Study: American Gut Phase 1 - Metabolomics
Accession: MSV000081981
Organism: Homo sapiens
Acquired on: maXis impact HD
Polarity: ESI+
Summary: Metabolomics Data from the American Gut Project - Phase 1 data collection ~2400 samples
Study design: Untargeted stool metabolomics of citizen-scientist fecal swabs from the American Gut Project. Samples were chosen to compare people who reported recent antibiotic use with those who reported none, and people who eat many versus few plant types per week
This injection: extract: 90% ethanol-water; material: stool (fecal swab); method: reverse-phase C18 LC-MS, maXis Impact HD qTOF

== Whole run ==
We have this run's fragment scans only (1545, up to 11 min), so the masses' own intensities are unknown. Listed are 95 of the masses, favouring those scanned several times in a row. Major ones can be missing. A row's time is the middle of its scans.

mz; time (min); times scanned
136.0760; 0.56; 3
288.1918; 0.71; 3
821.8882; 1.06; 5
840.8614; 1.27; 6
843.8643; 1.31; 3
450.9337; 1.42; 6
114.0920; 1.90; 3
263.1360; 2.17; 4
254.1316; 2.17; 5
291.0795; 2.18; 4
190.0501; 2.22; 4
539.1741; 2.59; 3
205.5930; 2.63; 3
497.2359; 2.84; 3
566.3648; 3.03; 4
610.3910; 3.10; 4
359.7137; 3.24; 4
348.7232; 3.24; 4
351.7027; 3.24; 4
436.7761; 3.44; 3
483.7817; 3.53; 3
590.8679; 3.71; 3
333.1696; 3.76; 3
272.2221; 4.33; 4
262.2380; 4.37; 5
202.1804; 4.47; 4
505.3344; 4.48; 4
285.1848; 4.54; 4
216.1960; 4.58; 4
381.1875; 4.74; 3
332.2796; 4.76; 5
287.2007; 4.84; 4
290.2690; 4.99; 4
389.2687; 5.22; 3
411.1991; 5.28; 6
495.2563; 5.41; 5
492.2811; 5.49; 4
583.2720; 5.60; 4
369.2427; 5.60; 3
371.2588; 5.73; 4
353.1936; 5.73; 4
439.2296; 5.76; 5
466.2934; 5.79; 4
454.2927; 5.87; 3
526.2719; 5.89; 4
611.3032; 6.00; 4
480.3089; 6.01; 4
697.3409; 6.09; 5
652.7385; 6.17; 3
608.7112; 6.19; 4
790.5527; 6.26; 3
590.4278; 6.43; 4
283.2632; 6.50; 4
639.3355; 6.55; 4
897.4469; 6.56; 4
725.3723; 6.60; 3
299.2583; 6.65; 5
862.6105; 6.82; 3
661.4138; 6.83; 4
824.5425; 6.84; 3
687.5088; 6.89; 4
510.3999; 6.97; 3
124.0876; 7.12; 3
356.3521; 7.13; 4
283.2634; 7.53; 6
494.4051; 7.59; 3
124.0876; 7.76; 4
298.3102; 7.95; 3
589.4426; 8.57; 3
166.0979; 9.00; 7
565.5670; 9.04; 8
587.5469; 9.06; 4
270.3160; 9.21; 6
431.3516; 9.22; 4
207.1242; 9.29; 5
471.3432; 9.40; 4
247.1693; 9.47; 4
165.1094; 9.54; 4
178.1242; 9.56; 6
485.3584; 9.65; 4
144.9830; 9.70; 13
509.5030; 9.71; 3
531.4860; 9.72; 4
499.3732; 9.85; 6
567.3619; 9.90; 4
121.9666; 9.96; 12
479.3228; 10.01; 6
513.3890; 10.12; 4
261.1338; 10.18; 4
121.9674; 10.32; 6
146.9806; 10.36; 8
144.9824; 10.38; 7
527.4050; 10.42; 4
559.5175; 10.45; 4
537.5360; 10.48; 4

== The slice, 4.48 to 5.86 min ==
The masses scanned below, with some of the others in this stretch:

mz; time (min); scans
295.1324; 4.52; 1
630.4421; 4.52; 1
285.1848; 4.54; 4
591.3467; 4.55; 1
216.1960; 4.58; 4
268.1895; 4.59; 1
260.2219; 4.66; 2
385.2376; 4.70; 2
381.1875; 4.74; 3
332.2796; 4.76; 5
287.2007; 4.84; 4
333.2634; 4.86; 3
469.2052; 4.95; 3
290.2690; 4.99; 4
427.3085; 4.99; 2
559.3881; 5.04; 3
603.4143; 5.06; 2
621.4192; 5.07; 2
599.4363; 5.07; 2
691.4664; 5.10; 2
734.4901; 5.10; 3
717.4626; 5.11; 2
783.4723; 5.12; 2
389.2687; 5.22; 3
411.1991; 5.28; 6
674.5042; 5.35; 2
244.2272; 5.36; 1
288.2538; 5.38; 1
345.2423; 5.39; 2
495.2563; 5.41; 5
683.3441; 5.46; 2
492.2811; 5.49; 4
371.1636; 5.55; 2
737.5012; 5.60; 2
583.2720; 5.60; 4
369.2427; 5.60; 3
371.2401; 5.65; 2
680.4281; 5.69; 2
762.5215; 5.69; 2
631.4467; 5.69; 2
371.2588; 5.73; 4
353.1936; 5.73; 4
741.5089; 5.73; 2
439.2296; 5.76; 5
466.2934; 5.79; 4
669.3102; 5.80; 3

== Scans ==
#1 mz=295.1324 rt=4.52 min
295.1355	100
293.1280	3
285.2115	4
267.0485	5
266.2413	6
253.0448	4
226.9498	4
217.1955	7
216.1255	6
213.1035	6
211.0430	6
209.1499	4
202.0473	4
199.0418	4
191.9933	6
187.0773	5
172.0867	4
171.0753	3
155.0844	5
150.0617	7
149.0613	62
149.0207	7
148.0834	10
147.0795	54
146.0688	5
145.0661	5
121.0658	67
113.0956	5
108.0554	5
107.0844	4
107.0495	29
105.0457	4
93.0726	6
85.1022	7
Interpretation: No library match. No formula scored well. Low-mass fragments fit 155.0844 C12H11+, 107.0495 C7H7O+.

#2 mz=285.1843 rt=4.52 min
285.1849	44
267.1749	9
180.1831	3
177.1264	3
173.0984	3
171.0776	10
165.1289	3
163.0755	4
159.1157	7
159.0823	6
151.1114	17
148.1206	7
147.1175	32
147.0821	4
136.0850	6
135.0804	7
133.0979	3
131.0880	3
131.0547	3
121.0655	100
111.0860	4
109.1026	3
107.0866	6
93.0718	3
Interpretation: [M+H]+ of C19H24O2, probably Androsta-1,4-Dien-3,17-Dione, CC12C=CC(=O)C=C1CCC1C2CCC2(C)C(=O)CCC12. (p = 0.73). Class: Steroids and steroid derivatives.
Candidates for C19H24O2 [M+H]+, with the chance of each:
  Androsta-1,4-Dien-3,17-Dione, CC12C=CC(=O)C=C1CCC1C2CCC2(C)C(=O)CCC12 (0.73)
  CC12CCC3C(CCC4=CC(=O)C=CC43C)C1CC(=O)C2 (0.10)
  not listed (0.17)
Peak formulas, by exact mass:
  121.0655: C8H9O+
  135.0804: C9H11O+
  147.1175: C11H15+
  151.1114: C10H15O+
  159.1157: C12H15+
  163.0755: C10H11O2+
  267.1749: C19H23O+ (H2O lost)
  285.1849: precursor

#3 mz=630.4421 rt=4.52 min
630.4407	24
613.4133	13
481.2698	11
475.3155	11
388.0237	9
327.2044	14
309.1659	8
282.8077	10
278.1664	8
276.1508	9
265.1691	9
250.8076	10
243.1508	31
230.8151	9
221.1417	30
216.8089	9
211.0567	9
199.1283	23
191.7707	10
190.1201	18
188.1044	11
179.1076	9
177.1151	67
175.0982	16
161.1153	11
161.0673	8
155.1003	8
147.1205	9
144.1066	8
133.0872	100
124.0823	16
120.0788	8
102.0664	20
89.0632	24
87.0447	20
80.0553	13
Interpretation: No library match. No formula scored well. Neutral losses: NH3 to 613.4133. Low-mass fragments fit 87.0447 C4H7O2+.

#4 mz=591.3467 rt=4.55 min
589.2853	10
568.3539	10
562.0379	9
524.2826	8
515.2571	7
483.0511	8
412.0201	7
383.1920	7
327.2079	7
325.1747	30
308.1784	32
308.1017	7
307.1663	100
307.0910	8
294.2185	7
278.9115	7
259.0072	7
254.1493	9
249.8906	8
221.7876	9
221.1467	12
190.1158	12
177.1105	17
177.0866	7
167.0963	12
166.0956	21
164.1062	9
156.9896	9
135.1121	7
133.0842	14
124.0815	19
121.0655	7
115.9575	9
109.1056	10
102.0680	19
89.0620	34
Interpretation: Appears at about the same time as scan 2, and the two masses fit one molecule, C19H24O2, as [M+H]+ there and [2M+Na]+ here. So this ion is probably C38H48NaO4+.

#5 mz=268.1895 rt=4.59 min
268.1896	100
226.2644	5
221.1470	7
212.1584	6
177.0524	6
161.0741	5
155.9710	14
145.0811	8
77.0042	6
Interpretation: Tentative composition C13H27NNaO3+. This ion alone may not settle the call.

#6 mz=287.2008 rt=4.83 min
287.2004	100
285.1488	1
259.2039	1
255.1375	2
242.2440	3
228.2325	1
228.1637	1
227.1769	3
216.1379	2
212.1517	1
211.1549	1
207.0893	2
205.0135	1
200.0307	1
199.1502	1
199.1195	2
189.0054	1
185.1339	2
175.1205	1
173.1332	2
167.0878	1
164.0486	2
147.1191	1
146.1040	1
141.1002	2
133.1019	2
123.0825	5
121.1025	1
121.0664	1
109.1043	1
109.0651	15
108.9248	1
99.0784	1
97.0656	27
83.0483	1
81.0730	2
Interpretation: The ion is C19H27O2+. (p = 0.99). Class: Steroids and steroid derivatives.
Candidates for C19H26O2 [M+H]+, with the chance of each:
  4-Androstene-3,17-dione, CC12CCC3C(CCC4=CC(=O)CCC43C)C1CCC2=O (0.19)
  CC1C(=O)CCC2C1CC1C2CCC2=CC(=O)CCC21C (0.09)
  CC12CCC(=O)C=C1CCC1C3CCCC(=O)C3CCC12 (0.05)
  CC12CCCC1C1CCC3=CC(=O)CCC3(C)C1CC2=O (0.05)
  CC12CCC3C(CCC4=CCC(=O)CC43C)C1CCC2=O (0.03)
  not listed (0.59)
Peak formulas, by exact mass:
  83.0483: C5H7O+
  97.0656: C6H9O+
  109.0651: C7H9O+
  173.1332: C13H17+
  287.2004: precursor

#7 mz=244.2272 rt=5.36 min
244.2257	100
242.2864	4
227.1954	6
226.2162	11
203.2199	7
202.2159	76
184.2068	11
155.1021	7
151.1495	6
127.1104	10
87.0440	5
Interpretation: Ion C14H30NO2+, likely [M+H]+ of C14H29NO2; structure open. (p = 0.96). Class: Carboxylic acids and derivatives.
Candidates for C14H29NO2 [M+H]+, with the chance of each:
  CCCCCCCCCCN(CCO)C(C)=O (in silico) (0.21)
  not listed (0.79)
Peak formulas, by exact mass:
  87.0440: C4H7O2+
  184.2068: C12H26N+ (C2H4O2 lost)
  202.2159: C12H28NO+ (C2H2O lost)
  226.2162: C14H28NO+ (H2O lost)
  244.2257: precursor

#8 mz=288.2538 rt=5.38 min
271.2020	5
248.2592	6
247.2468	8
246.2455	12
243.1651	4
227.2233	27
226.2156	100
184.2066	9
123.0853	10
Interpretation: Ion C16H34NO3+, likely [M+H]+ of C16H33NO3; structure open. (p = 0.97). Class: Carboxylic acids and derivatives.
Peak formulas, by exact mass:
  184.2066: C12H26N+
  226.2156: C14H28NO+ (C2H6O2 lost)

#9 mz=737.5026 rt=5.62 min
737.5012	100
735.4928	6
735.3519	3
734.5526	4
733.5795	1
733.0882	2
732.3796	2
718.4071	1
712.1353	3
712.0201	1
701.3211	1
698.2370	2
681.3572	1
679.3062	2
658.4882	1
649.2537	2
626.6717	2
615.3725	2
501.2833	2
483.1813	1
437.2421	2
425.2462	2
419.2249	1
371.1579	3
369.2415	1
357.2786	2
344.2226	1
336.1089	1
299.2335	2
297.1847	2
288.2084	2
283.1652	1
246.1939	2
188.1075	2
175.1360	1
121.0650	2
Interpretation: The ion is C36H74NaO13+. This ion alone may not settle the call.

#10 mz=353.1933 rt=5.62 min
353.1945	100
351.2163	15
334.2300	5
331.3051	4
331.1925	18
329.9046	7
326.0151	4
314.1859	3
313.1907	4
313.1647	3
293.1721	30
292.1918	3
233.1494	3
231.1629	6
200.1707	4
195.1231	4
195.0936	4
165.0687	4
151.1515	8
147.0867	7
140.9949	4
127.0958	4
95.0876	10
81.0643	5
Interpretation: Tentative composition C17H30NaO6+.

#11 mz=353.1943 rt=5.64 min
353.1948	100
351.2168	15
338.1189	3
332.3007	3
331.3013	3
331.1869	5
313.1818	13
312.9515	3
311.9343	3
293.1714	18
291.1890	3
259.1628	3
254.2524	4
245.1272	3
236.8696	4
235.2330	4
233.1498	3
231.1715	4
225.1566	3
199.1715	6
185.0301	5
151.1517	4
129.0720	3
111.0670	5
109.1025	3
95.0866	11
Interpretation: The ion is C17H30NaO6+. A better scan would help confirm this.

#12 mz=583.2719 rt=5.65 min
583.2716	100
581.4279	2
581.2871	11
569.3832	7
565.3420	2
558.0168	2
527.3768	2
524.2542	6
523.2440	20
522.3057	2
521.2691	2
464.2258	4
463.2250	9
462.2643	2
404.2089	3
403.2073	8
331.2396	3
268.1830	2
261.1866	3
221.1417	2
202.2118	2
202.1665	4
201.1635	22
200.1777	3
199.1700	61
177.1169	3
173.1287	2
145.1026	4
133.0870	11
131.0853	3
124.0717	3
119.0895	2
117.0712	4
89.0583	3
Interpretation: Tentative composition C27H44NaO12+. A better scan would help confirm this. (p = 0.86).
Peak formulas, by exact mass:
  131.0853: C10H11+
  199.1700: C12H23O2+
  201.1635: C15H21+
  331.2396: C25H31+
  403.2073: C21H32NaO6+
  583.2716: precursor

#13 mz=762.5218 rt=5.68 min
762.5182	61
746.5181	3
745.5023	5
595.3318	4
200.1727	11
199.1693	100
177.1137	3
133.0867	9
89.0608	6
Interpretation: Tentatively CCCCCCCCCC(=O)OCCOCCOCCOCCOCCOCCOCCOCCOCCOCCOCCOCCOCCO (C36H72O15, [M+NH4]+). This ion alone may not settle the call. (p = 0.55).
Peak formulas, by exact mass:
  199.1693: C12H23O2+
  762.5182: precursor

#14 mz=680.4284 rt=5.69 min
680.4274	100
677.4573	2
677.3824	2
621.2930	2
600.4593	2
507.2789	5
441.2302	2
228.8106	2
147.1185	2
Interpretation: Tentative composition C37H63NO8P+.

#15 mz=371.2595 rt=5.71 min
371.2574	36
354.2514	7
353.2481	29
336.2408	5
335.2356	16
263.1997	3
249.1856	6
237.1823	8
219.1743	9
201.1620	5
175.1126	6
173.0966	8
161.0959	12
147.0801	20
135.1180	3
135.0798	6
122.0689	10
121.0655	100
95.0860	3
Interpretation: Tentatively 3-Oxochola-1,4-dien-24-oic Acid, CC(CCC(=O)O)C1CCC2C3CCC4=CC(=O)C=CC4(C)C3CCC12C (C24H34O3, [M+H]+). (p = 0.63).
Candidates for C24H34O3 [M+H]+, with the chance of each:
  3-Oxochola-1,4-dien-24-oic Acid, CC(CCC(=O)O)C1CCC2C3CCC4=CC(=O)C=CC4(C)C3CCC12C (0.63)
  not listed (0.37)
Peak formulas, by exact mass:
  121.0655: C8H9O+
  135.0798: C9H11O+
  147.0801: C10H11O+
  161.0959: C11H13O+
  173.0966: C12H13O+
  219.1743: C15H23O+
  249.1856: C16H25O2+
  335.2356: C24H31O+ (2 H2O lost)
  353.2481: C24H33O2+ (H2O lost)
  371.2574: precursor

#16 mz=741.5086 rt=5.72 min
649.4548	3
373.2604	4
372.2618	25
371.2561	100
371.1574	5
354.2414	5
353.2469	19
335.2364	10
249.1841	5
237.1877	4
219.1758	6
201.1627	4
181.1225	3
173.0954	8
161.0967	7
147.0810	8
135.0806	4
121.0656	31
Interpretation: Appears at about the same time as scan 15, and together they fit one molecule, C24H34O3, as [M+H]+ there and [2M+H]+ here. The ion is then C48H69O6+.
Peak formulas, by exact mass:
  147.0810: C10H11O+
  161.0967: C11H13O+
  173.0954: C12H13O+
  249.1841: C16H25O2+
  335.2364: C24H31O+
  353.2469: C24H33O2+
  371.2561: C24H35O3+

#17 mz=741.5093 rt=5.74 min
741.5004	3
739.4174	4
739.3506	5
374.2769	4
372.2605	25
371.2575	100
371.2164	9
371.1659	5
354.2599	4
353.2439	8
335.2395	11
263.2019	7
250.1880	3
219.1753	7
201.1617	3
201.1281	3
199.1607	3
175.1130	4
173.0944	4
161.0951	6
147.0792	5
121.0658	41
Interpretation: Comes out with scan 15, and together they fit one molecule, C24H34O3, as [M+H]+ there and [2M+H]+ here. The ion is then C48H69O6+.
Peak formulas, by exact mass:
  147.0792: C10H11O+
  161.0951: C11H13O+
  371.2575: C24H35O3+
  741.5004: precursor

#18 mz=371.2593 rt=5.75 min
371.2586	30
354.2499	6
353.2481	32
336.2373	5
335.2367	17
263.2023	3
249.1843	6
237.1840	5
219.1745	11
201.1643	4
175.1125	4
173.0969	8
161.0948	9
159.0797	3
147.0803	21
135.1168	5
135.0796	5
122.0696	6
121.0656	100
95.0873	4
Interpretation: The ion is C24H35O3+.

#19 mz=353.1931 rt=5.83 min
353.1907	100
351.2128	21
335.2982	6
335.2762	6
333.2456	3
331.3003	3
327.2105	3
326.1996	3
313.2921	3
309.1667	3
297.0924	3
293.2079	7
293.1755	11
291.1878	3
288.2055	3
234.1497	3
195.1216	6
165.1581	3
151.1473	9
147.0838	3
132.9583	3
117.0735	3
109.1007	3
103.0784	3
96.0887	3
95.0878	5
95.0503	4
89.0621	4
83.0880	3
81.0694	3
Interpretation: Tentative composition C17H30NaO6+. A better scan would help confirm this.

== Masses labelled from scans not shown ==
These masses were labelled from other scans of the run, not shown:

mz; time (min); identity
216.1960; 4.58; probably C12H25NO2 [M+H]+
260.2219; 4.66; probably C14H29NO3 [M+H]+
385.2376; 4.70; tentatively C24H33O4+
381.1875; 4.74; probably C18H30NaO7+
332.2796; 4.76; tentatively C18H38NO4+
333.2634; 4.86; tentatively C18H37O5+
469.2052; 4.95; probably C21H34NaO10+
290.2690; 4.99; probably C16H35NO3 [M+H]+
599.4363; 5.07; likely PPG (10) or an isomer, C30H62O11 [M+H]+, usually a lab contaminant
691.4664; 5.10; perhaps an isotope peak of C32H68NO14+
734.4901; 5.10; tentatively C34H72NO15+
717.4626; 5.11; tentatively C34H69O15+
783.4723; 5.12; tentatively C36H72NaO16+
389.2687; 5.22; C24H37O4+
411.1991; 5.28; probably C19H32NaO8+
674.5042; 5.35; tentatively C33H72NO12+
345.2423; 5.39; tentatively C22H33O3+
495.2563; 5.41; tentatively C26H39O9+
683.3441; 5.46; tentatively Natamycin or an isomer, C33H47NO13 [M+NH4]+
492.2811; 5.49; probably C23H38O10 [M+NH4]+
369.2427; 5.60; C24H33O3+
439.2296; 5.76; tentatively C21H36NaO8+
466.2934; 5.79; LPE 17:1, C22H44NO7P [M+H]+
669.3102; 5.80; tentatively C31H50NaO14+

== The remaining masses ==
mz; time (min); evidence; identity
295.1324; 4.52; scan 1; unlabelled
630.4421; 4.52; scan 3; unlabelled
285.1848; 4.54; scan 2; likely Androsta-1,4-Dien-3,17-Dione, C19H24O2 [M+H]+
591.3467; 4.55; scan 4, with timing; probably [2M+Na]+ of the molecule that gives 285.1848 (likely Androsta-1,4-Dien-3,17-Dione)
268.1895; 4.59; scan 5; tentatively C13H27NNaO3+
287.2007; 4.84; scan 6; C19H27O2+
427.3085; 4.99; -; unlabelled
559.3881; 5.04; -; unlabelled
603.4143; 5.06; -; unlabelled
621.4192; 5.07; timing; probably [M+Na]+ of the molecule that gives 599.4363 (likely PPG (10) or an isomer), usually a lab contaminant
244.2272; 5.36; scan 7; probably C14H29NO2 [M+H]+
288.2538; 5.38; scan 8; probably C16H33NO3 [M+H]+
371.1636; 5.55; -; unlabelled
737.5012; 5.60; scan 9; probably C36H74NaO13+
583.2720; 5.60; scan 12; tentatively C27H44NaO12+
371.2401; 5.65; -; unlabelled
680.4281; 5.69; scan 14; tentatively C37H63NO8P+
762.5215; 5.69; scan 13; tentatively CCCCCCCCCC(=O)OCCOCCOCCOCCOCCOCCOCCOCCOCCOCCOCCOCCOCCO, C36H72O15 [M+NH4]+, usually a lab contaminant
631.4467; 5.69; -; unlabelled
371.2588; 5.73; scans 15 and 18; tentatively 3-Oxochola-1,4-dien-24-oic Acid, C24H34O3 [M+H]+
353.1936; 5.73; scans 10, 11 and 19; tentatively C17H30NaO6+
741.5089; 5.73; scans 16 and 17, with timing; probably [2M+H]+ of the molecule that gives 371.2588 (tentatively 3-Oxochola-1,4-dien-24-oic Acid)

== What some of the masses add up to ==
- At 4.54 min, 2 masses probably come from one molecule, likely Androsta-1,4-Dien-3,17-Dione (C19H24O2): 285.1848 [M+H]+ and 591.3467 [2M+Na]+.
- At 5.07 min, 2 masses probably come from one molecule, likely PPG (10) or an isomer (C30H62O11), usually a lab contaminant: 599.4363 [M+H]+ and 621.4192 [M+Na]+.
- At 5.73 min, 2 masses probably come from one molecule, tentatively 3-Oxochola-1,4-dien-24-oic Acid (C24H34O3): 371.2588 [M+H]+ and 741.5089 [2M+H]+.